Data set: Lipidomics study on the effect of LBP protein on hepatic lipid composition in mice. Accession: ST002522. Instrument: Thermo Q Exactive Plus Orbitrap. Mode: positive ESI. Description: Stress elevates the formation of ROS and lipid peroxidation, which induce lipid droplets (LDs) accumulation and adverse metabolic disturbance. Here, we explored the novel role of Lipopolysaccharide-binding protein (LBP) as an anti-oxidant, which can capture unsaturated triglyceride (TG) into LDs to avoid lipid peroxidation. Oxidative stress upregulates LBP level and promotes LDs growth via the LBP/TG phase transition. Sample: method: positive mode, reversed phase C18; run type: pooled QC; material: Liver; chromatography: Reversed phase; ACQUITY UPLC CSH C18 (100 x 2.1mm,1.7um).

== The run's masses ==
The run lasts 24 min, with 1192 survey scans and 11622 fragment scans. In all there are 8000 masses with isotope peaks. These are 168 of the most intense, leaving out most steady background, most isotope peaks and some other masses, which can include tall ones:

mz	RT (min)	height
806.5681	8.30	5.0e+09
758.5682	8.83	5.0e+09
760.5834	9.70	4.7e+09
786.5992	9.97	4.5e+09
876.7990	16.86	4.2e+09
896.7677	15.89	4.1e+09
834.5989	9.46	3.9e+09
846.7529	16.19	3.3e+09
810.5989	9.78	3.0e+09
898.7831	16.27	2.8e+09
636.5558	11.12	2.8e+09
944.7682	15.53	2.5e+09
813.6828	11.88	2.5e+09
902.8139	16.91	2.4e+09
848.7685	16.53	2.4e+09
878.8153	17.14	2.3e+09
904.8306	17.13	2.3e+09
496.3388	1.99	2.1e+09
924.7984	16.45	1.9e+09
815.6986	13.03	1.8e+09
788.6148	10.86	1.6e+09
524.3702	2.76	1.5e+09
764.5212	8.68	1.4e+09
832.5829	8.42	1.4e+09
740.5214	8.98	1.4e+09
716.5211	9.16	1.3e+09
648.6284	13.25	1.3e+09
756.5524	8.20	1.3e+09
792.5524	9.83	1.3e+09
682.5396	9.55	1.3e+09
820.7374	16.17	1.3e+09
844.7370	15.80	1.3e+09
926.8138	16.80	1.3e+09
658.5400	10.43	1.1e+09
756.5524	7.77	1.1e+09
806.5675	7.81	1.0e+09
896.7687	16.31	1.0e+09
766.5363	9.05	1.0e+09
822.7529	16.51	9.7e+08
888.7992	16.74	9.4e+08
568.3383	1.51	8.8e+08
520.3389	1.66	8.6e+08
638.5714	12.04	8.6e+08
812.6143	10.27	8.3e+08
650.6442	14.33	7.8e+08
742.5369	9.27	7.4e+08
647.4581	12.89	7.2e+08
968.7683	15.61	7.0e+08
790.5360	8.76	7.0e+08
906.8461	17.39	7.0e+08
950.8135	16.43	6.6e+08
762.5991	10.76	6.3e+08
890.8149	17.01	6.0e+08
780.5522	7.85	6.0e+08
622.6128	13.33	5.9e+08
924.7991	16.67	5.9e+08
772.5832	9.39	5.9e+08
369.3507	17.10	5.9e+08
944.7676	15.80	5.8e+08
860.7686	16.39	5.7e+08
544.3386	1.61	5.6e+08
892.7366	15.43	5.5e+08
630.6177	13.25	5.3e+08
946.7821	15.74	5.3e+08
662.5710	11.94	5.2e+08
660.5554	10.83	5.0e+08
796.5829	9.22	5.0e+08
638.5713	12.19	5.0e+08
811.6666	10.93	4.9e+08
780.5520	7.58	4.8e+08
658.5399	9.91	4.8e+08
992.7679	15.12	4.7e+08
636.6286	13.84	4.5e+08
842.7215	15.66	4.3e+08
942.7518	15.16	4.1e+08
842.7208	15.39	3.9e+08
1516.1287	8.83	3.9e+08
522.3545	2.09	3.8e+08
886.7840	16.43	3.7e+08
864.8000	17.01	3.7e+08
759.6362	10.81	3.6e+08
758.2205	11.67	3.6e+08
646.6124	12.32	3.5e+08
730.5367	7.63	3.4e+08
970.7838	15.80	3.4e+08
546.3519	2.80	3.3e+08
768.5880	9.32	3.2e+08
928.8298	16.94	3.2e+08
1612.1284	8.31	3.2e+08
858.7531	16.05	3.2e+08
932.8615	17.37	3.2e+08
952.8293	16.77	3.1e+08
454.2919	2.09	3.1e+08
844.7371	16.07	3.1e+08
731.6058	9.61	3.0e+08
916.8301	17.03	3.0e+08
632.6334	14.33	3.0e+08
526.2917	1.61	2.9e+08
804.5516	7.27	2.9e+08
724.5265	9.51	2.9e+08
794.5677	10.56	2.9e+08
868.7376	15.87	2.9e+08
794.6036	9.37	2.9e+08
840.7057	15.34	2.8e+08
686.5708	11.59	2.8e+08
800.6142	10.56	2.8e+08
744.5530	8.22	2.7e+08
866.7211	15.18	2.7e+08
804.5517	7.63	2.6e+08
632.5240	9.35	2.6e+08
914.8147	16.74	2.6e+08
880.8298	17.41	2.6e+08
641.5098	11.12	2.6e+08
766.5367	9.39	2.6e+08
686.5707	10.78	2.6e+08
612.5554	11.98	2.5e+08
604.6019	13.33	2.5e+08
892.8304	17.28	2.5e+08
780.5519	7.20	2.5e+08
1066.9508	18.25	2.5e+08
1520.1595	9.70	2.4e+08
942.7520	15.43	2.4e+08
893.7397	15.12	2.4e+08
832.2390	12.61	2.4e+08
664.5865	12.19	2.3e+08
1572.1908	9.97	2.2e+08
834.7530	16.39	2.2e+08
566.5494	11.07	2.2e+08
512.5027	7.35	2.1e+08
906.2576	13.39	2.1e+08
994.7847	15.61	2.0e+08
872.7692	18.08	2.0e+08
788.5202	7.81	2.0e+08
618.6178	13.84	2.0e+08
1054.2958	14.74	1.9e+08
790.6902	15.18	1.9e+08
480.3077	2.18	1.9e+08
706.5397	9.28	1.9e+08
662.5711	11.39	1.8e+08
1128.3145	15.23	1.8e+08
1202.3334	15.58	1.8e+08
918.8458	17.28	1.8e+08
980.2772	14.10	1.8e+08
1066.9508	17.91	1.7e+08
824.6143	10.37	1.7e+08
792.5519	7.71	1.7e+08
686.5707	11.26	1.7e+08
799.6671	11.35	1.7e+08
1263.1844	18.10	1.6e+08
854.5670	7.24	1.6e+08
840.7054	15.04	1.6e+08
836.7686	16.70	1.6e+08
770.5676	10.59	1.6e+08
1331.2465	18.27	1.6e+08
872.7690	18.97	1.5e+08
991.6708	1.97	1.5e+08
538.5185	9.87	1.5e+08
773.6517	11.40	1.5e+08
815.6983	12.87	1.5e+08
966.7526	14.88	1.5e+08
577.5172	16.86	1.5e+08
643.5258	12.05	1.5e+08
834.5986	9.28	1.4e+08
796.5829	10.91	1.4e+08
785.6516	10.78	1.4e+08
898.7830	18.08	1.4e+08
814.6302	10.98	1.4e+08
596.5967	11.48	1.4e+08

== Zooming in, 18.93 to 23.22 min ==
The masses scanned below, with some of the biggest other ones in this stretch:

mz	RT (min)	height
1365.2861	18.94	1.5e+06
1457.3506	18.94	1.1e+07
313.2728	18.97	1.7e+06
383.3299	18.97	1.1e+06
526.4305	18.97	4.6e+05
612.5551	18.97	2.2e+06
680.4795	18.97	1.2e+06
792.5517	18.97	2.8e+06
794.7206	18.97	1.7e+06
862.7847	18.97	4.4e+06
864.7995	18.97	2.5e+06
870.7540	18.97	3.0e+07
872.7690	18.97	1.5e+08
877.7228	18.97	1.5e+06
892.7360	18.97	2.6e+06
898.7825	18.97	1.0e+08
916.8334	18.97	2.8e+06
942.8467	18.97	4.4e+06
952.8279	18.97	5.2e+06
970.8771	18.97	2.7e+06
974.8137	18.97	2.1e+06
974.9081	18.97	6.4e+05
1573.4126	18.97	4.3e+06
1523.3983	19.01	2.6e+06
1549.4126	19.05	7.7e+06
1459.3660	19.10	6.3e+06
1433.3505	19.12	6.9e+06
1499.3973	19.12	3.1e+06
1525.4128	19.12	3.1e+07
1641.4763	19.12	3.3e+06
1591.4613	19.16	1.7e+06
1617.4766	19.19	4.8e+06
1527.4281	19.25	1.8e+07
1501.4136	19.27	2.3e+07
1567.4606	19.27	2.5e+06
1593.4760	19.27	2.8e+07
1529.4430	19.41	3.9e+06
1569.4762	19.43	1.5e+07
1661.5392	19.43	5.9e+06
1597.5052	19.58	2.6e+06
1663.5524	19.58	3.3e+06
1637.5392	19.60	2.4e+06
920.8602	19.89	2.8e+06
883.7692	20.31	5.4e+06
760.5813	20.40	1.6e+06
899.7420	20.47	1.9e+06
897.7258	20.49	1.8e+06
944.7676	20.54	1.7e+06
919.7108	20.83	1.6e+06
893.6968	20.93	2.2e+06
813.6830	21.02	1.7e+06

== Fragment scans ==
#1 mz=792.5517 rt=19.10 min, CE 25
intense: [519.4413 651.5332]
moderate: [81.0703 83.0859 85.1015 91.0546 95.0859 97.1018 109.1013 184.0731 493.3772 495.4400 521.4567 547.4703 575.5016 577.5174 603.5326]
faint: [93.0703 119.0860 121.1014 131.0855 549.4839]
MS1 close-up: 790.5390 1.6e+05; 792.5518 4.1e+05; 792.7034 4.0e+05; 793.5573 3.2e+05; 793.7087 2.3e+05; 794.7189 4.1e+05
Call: The ion is C45H79NO8P+.

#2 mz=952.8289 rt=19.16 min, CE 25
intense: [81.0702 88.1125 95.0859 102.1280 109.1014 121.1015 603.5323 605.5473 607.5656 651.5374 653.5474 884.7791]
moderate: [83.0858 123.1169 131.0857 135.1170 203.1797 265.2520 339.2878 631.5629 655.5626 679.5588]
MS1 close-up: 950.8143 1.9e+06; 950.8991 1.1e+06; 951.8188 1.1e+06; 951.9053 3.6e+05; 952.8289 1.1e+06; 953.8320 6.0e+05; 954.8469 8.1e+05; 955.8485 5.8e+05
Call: Tentative composition C61H110NO6+. Estimated probability 0.88. Class: Glycerolipids.
Annotated peaks: m/z 651.5374 C43H71O4+ | m/z 607.5656 C39H75O4+ | m/z 265.2520 C18H33O+ | m/z 203.1797 C15H23+ | m/z 135.1170 C10H15+ | m/z 131.0857 C10H11+ | m/z 123.1169 C9H15+ | m/z 121.1015 C9H13+ | m/z 109.1014 C8H13+ | m/z 95.0859 C7H11+ | m/z 83.0858 C6H11+ | m/z 81.0702 C6H9+

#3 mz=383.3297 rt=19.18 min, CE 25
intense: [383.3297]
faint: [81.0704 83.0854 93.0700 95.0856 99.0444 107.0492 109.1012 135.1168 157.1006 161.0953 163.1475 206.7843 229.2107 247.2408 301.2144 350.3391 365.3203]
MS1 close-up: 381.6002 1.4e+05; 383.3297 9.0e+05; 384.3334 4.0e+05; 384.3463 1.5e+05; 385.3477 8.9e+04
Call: Likely formula C27H42O ([M+H]+, ion C27H43O+). Estimated probability 0.79. Class: Steroids and steroid derivatives.
Candidates, with the chance of each: 0.51 3,5-cholestadien-7-one, CC(C)CCCC(C)C1CCC2C3C(=O)C=C4C=CCCC4(C)C3CCC12C as [M+H]+ | 0.13 CC(C)CCCC(C)C1CCC2C3=CC=C4CC(=O)CCC4(C)C3CCC21C as [M+H]+ | 0.04 7-Oxocholesterol, CC(C)CCCC(C)C1CCC2C3C(=O)C=C4CC(O)CCC4(C)C3CCC12C as [M+H-H2O]+ | 0.04 CC(C)CCCC(C)C1CCC2C3C(C=O)=C4C=CCCC4(C)C3CCC12C as [M+H]+ | 0.28 something else
Annotated peaks: m/z 383.3297 C27H43O+ (precursor) | m/z 365.3203 C27H41+ (loss of H2O) | m/z 163.1475 C12H19+ | m/z 157.1006 C12H13+ | m/z 135.1168 C10H15+ | m/z 109.1012 C8H13+ | m/z 107.0492 C7H7O+ | m/z 95.0856 C7H11+ | m/z 93.0700 C7H9+ | m/z 83.0854 C6H11+ | m/z 81.0704 C6H9+

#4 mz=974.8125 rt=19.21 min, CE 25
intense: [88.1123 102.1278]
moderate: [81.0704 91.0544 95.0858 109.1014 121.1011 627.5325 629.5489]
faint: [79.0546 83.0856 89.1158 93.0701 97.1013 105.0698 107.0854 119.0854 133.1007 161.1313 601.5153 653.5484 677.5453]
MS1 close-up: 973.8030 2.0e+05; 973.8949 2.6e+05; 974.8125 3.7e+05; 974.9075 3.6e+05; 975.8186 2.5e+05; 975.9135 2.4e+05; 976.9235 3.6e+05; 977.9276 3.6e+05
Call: Tentative composition C61H109NNaO6+. Another ion of the same compound would help confirm this. Estimated probability 0.86.
Annotated peaks: m/z 627.5325 C39H72NaO4+ | m/z 133.1007 C10H13+ | m/z 121.1011 C9H13+ | m/z 109.1014 C8H13+ | m/z 102.1278 C6H16N+ | m/z 95.0858 C7H11+ | m/z 93.0701 C7H9+ | m/z 91.0544 C7H7+ | m/z 88.1123 C5H14N+ | m/z 81.0704 C6H9+

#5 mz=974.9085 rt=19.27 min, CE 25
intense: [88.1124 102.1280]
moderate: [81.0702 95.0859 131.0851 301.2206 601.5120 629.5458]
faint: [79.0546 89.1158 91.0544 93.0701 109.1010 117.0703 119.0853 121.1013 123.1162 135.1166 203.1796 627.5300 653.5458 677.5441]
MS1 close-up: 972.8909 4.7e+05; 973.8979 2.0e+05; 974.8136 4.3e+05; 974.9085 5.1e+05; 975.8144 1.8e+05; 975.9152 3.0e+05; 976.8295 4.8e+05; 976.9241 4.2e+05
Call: Tentative composition C62H120NO6+. Estimated probability 0.86.
Annotated peaks: m/z 135.1166 C10H15+ | m/z 131.0851 C10H11+ | m/z 121.1013 C9H13+ | m/z 95.0859 C7H11+ | m/z 93.0701 C7H9+ | m/z 81.0702 C6H9+

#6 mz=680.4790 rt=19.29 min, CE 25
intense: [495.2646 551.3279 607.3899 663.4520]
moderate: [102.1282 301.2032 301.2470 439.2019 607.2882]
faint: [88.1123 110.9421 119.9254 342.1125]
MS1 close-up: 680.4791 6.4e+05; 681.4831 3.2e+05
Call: [M+NH4]+ of C42H63O4P; probably Tris(2,4-di-tert-butylphenyl)phosphate, CC(C)(C)c1ccc(OP(=O)(Oc2ccc(C(C)(C)C)cc2C(C)(C)C)Oc2ccc(C(C)(C)C)cc2C(C)(C)C)c(C(C)(C)C)c1 or a near isomer. Estimated probability 0.75.
Candidates for C42H63O4P [M+NH4]+, with the chance of each: 0.36 Tris(2,4-di-tert-butylphenyl)phosphate, CC(C)(C)c1ccc(OP(=O)(Oc2ccc(C(C)(C)C)cc2C(C)(C)C)Oc2ccc(C(C)(C)C)cc2C(C)(C)C)c(C(C)(C)C)c1 | 0.04 tris(3,5-ditert-butylphenyl) phosphate, CC(C)(C)c1cc(OP(=O)(Oc2cc(C(C)(C)C)cc(C(C)(C)C)c2)Oc2cc(C(C)(C)C)cc(C(C)(C)C)c2)cc(C(C)(C)C)c1 | 0.60 something else
Annotated peaks: m/z 663.4520 C42H64O4P+ (loss of NH3) | m/z 607.3899 C38H56O4P+ (loss of C4H11N) | m/z 551.3279 C34H48O4P+ | m/z 495.2646 C30H40O4P+

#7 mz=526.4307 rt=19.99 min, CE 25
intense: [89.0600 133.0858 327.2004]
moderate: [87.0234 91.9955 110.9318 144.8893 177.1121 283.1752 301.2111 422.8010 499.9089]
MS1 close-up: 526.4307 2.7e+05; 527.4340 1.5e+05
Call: Likely formula C27H56O8 ([M+NH4]+, ion C27H60NO8+). Estimated probability 0.97. Class: Organooxygen compounds.
Candidates for C27H56O8 [M+NH4]+, with the chance of each: 0.19 CCCCCCCCCCCCCOCCOCCOCCOCCOCCOCCOCCO | 0.10 CCCCCCCCCCCC(C)OCCOCCOCCOCCOCCOCCOCCO (in silico) | 0.71 something else
Annotated peaks: m/z 283.1752 C12H27O7+

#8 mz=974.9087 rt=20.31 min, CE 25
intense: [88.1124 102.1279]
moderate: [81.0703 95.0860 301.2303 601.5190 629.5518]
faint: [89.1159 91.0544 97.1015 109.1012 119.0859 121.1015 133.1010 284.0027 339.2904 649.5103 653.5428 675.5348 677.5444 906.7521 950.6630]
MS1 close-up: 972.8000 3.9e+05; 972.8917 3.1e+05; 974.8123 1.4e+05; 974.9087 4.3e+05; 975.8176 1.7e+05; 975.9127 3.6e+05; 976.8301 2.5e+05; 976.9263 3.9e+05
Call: Tentative composition C62H120NO6+. Estimated probability 0.86. Class: Glycerolipids.
Annotated peaks: m/z 109.1012 C8H13+ | m/z 95.0860 C7H11+ | m/z 91.0544 C7H7+ | m/z 81.0703 C6H9+

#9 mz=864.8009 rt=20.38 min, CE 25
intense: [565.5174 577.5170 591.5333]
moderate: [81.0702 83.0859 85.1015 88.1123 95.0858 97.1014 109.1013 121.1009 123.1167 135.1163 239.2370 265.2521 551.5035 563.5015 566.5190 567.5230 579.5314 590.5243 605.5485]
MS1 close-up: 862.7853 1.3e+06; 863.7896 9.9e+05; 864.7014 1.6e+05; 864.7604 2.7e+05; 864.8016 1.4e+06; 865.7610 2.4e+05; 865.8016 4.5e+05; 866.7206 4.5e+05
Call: [M+NH4]+ of TG 51:1, C54H102O6 (rule-based lipid annotation).
Annotated peaks: m/z 591.5333 C38H71O4+ | m/z 551.5035 C35H67O4+ | m/z 265.2521 C18H33O+ | m/z 239.2370 C16H31O+ | m/z 135.1163 C10H15+ | m/z 123.1167 C9H15+ | m/z 121.1009 C9H13+ | m/z 109.1013 C8H13+ | m/z 97.1014 C7H13+ | m/z 95.0858 C7H11+ | m/z 88.1123 C5H14N+ | m/z 85.1015 C6H13+ | m/z 83.0859 C6H11+ | m/z 81.0702 C6H9+

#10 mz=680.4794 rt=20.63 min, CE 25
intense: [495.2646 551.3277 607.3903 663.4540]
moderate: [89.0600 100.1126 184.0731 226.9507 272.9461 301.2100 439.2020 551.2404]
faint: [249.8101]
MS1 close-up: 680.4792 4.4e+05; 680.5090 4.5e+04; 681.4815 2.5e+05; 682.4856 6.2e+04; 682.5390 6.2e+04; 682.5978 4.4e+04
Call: The ion is C42H67NO4P+. Estimated probability 0.91. Class: Organic phosphoric acids and derivatives.
Annotated peaks: m/z 663.4540 C42H64O4P+ (loss of NH3) | m/z 607.3903 C38H56O4P+ (loss of C4H11N) | m/z 551.3277 C34H48O4P+ | m/z 495.2646 C30H40O4P+ | m/z 184.0731 C5H15NO4P+

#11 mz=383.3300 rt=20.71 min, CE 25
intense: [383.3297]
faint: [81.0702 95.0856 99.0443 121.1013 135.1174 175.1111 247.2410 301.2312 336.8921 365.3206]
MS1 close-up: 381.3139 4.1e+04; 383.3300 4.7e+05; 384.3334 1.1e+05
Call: The ion is C27H43O+. Estimated probability 1.00. Class: Steroids and steroid derivatives.
Candidates, with the chance of each: 0.48 3,5-cholestadien-7-one, CC(C)CCCC(C)C1CCC2C3C(=O)C=C4C=CCCC4(C)C3CCC12C as [M+H]+ | 0.14 CC(C)CCCC(C)C1CCC2C3=CC=C4CC(=O)CCC4(C)C3CCC21C as [M+H]+ | 0.07 7-Oxocholesterol, CC(C)CCCC(C)C1CCC2C3C(=O)C=C4CC(O)CCC4(C)C3CCC12C as [M+H-H2O]+ | 0.04 CC(C)CCCC(C)C1CCC2C3C(C=O)=C4C=CCCC4(C)C3CCC12C as [M+H]+ | 0.27 something else
Annotated peaks: m/z 383.3297 C27H43O+ (precursor) | m/z 365.3206 C27H41+ (loss of H2O) | m/z 135.1174 C10H15+ | m/z 121.1013 C9H13+ | m/z 95.0856 C7H11+ | m/z 81.0702 C6H9+

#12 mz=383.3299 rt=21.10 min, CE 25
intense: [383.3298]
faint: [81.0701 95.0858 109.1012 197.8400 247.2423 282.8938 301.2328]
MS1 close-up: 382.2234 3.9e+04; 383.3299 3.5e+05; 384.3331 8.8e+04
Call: Tentative composition C27H43O+. Estimated probability 0.56.
Candidates for C27H42O [M+H]+, with the chance of each: 0.15 3,5-cholestadien-7-one, CC(C)CCCC(C)C1CCC2C3C(=O)C=C4C=CCCC4(C)C3CCC12C | 0.07 CC(C)CCCC(C)C1CCC2C3=CC=C4CC(=O)CCC4(C)C3CCC21C | 0.07 CC(C)CCCC(C)C1CCC2C3C(C=O)=C4C=CCCC4(C)C3CCC12C | 0.71 something else
Annotated peaks: m/z 383.3298 C27H43O+ (precursor) | m/z 247.2423 C18H31+ | m/z 109.1012 C8H13+ | m/z 95.0858 C7H11+ | m/z 81.0701 C6H9+

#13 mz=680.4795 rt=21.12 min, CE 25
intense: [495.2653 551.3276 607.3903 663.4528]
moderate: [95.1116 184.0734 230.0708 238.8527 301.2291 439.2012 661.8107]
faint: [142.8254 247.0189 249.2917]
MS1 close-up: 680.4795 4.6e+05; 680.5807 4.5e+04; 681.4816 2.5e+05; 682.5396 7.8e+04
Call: [M+NH4]+ of C42H63O4P; probably Tris(2,4-di-tert-butylphenyl)phosphate, CC(C)(C)c1ccc(OP(=O)(Oc2ccc(C(C)(C)C)cc2C(C)(C)C)Oc2ccc(C(C)(C)C)cc2C(C)(C)C)c(C(C)(C)C)c1 or a near isomer. Estimated probability 0.75. Class: Organic phosphoric acids and derivatives.
Candidates for C42H63O4P [M+NH4]+, with the chance of each: 0.36 Tris(2,4-di-tert-butylphenyl)phosphate, CC(C)(C)c1ccc(OP(=O)(Oc2ccc(C(C)(C)C)cc2C(C)(C)C)Oc2ccc(C(C)(C)C)cc2C(C)(C)C)c(C(C)(C)C)c1 | 0.04 tris(3,5-ditert-butylphenyl) phosphate, CC(C)(C)c1cc(OP(=O)(Oc2cc(C(C)(C)C)cc(C(C)(C)C)c2)Oc2cc(C(C)(C)C)cc(C(C)(C)C)c2)cc(C(C)(C)C)c1 | 0.60 something else
Annotated peaks: m/z 663.4528 C42H64O4P+ (loss of NH3) | m/z 607.3903 C38H56O4P+ (loss of C4H11N) | m/z 551.3276 C34H48O4P+ | m/z 495.2653 C30H40O4P+ | m/z 184.0734 C5H15NO4P+

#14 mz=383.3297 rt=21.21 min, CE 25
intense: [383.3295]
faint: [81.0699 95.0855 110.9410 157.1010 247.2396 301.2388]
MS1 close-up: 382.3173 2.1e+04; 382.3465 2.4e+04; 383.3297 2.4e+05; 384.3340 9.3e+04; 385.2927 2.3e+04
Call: Tentative composition C27H43O+. Estimated probability 0.82.
Candidates, with the chance of each: 0.42 3,5-cholestadien-7-one, CC(C)CCCC(C)C1CCC2C3C(=O)C=C4C=CCCC4(C)C3CCC12C as [M+H]+ | 0.10 CC(C)CCCC(C)C1CCC2C3C(C=O)=C4C=CCCC4(C)C3CCC12C as [M+H]+ | 0.05 7-Oxocholesterol, CC(C)CCCC(C)C1CCC2C3C(=O)C=C4CC(O)CCC4(C)C3CCC12C as [M+H-H2O]+ | 0.43 something else
Annotated peaks: m/z 383.3295 C27H43O+ (precursor) | m/z 157.1010 C12H13+ | m/z 95.0855 C7H11+ | m/z 81.0699 C6H9+

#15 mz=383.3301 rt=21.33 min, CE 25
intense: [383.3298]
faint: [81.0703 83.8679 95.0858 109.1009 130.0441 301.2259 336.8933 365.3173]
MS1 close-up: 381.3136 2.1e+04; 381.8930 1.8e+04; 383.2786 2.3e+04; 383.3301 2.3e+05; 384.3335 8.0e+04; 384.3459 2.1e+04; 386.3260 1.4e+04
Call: Tentative composition C27H43O+. A better scan would help confirm this.

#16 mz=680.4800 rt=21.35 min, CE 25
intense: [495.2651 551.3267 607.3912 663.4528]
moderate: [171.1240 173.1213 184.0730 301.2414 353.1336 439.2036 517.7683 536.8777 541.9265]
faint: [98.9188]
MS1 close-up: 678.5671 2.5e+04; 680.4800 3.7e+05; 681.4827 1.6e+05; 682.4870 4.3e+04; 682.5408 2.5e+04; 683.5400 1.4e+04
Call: The ion is C42H67NO4P+. Estimated probability 0.91. Class: Organic phosphoric acids and derivatives.
Annotated peaks: m/z 663.4528 C42H64O4P+ (loss of NH3) | m/z 607.3912 C38H56O4P+ (loss of C4H11N) | m/z 495.2651 C30H40O4P+ | m/z 439.2036 C26H32O4P+ | m/z 301.2414 C20H31NO+• | m/z 184.0730 C5H15NO4P+

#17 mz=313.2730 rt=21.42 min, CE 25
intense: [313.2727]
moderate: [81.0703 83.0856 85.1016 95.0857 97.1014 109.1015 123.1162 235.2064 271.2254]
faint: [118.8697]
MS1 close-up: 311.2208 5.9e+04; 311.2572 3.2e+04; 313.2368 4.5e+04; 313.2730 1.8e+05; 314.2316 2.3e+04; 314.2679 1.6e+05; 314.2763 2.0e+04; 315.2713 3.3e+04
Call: The ion is C19H37O3+. Estimated probability 1.00. Class: Glycerolipids. May be an in-source fragment.
Annotated peaks: m/z 313.2727 C19H37O3+ (precursor) | m/z 235.2064 C16H27O+ | m/z 123.1162 C9H15+ | m/z 109.1015 C8H13+ | m/z 97.1014 C7H13+ | m/z 95.0857 C7H11+ | m/z 85.1016 C6H13+ | m/z 83.0856 C6H11+ | m/z 81.0703 C6H9+

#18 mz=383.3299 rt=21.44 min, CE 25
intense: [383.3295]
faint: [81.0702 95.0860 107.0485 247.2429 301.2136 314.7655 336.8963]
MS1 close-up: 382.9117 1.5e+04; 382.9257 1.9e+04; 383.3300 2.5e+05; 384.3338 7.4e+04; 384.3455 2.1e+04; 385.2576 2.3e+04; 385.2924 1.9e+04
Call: The ion is C27H43O+. Estimated probability 1.00.
Candidates, with the chance of each: 0.29 3,5-cholestadien-7-one, CC(C)CCCC(C)C1CCC2C3C(=O)C=C4C=CCCC4(C)C3CCC12C as [M+H]+ | 0.13 7-Oxocholesterol, CC(C)CCCC(C)C1CCC2C3C(=O)C=C4CC(O)CCC4(C)C3CCC12C as [M+H-H2O]+ | 0.07 CC(C)CCCC(C)C1CCC2C3C(C=O)=C4C=CCCC4(C)C3CCC12C as [M+H]+ | 0.05 CC1=C(C#CC2=CCCC3(C)C2CCC3C(C)CCCC(C)C)CC(O)CC1 as [M+H]+ | 0.03 CC(C)CCCC(C)C1CCC2C3CC(=O)C4=CC=CCC4(C)C3CCC12C as [M+H]+ | 0.43 something else
Annotated peaks: m/z 383.3295 C27H43O+ (precursor) | m/z 247.2429 C18H31+ | m/z 107.0485 C7H7O+ | m/z 95.0860 C7H11+ | m/z 81.0702 C6H9+

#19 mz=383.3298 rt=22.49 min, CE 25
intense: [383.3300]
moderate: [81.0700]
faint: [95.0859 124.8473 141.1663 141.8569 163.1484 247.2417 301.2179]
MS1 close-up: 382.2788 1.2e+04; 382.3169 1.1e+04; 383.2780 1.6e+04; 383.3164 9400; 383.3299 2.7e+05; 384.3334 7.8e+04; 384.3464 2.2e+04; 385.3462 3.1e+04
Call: The ion is C27H43O+. Estimated probability 1.00. Class: Steroids and steroid derivatives.
Candidates, with the chance of each: 0.29 3,5-cholestadien-7-one, CC(C)CCCC(C)C1CCC2C3C(=O)C=C4C=CCCC4(C)C3CCC12C as [M+H]+ | 0.13 7-Oxocholesterol, CC(C)CCCC(C)C1CCC2C3C(=O)C=C4CC(O)CCC4(C)C3CCC12C as [M+H-H2O]+ | 0.07 CC(C)CCCC(C)C1CCC2C3C(C=O)=C4C=CCCC4(C)C3CCC12C as [M+H]+ | 0.05 CC1=C(C#CC2=CCCC3(C)C2CCC3C(C)CCCC(C)C)CC(O)CC1 as [M+H]+ | 0.03 CC(C)CCCC(C)C1CCC2C3CC(=O)C4=CC=CCC4(C)C3CCC12C as [M+H]+ | 0.43 something else
Annotated peaks: m/z 383.3300 C27H43O+ (precursor) | m/z 247.2417 C18H31+ | m/z 163.1484 C12H19+ | m/z 95.0859 C7H11+ | m/z 81.0700 C6H9+

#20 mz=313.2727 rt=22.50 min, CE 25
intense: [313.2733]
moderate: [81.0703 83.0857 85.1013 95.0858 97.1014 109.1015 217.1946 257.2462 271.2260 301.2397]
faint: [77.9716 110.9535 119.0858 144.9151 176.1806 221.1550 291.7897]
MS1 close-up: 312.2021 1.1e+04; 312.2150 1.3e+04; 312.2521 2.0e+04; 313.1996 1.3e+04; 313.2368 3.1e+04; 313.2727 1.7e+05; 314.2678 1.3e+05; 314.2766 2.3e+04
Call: The ion is C19H37O3+. May be an in-source fragment. Estimated probability 1.00.
Annotated peaks: m/z 313.2733 C19H37O3+ (precursor) | m/z 271.2260 C16H31O3+ (loss of C3H6) | m/z 217.1946 C16H25+ | m/z 119.0858 C9H11+ | m/z 109.1015 C8H13+ | m/z 97.1014 C7H13+ | m/z 95.0858 C7H11+ | m/z 85.1013 C6H13+ | m/z 83.0857 C6H11+ | m/z 81.0703 C6H9+

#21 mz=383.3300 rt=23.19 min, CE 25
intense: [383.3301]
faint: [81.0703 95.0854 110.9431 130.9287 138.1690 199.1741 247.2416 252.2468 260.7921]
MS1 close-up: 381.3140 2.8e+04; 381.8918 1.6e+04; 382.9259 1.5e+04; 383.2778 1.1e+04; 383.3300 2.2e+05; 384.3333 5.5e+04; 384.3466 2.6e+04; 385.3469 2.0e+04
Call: Tentative composition C27H43O+.

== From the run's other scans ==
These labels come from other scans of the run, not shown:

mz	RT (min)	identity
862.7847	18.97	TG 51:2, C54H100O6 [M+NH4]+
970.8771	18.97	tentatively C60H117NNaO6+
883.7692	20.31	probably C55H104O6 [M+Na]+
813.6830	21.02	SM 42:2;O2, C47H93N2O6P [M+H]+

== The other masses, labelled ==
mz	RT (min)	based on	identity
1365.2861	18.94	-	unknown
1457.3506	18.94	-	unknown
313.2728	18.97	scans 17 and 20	C19H37O3+
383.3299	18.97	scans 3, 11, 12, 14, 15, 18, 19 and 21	probably C27H42O [M+H]+
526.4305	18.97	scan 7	probably C27H56O8 [M+NH4]+
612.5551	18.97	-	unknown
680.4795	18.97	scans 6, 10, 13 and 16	likely Tris(2,4-di-tert-butylphenyl)phosphate or an isomer, C42H63O4P [M+NH4]+, usually a lab contaminant
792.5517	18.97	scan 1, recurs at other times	probably C45H79NO8P+ (perhaps background, or a peak's tail)
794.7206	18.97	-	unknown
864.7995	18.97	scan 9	TG 51:1, C54H102O6 [M+NH4]+
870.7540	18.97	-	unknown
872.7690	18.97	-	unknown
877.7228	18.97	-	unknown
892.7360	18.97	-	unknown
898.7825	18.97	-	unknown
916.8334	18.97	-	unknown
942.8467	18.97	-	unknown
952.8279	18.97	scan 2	tentatively C61H110NO6+
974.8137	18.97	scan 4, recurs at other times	tentatively C61H109NNaO6+ (perhaps background, or a peak's tail)
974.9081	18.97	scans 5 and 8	tentatively C62H120NO6+
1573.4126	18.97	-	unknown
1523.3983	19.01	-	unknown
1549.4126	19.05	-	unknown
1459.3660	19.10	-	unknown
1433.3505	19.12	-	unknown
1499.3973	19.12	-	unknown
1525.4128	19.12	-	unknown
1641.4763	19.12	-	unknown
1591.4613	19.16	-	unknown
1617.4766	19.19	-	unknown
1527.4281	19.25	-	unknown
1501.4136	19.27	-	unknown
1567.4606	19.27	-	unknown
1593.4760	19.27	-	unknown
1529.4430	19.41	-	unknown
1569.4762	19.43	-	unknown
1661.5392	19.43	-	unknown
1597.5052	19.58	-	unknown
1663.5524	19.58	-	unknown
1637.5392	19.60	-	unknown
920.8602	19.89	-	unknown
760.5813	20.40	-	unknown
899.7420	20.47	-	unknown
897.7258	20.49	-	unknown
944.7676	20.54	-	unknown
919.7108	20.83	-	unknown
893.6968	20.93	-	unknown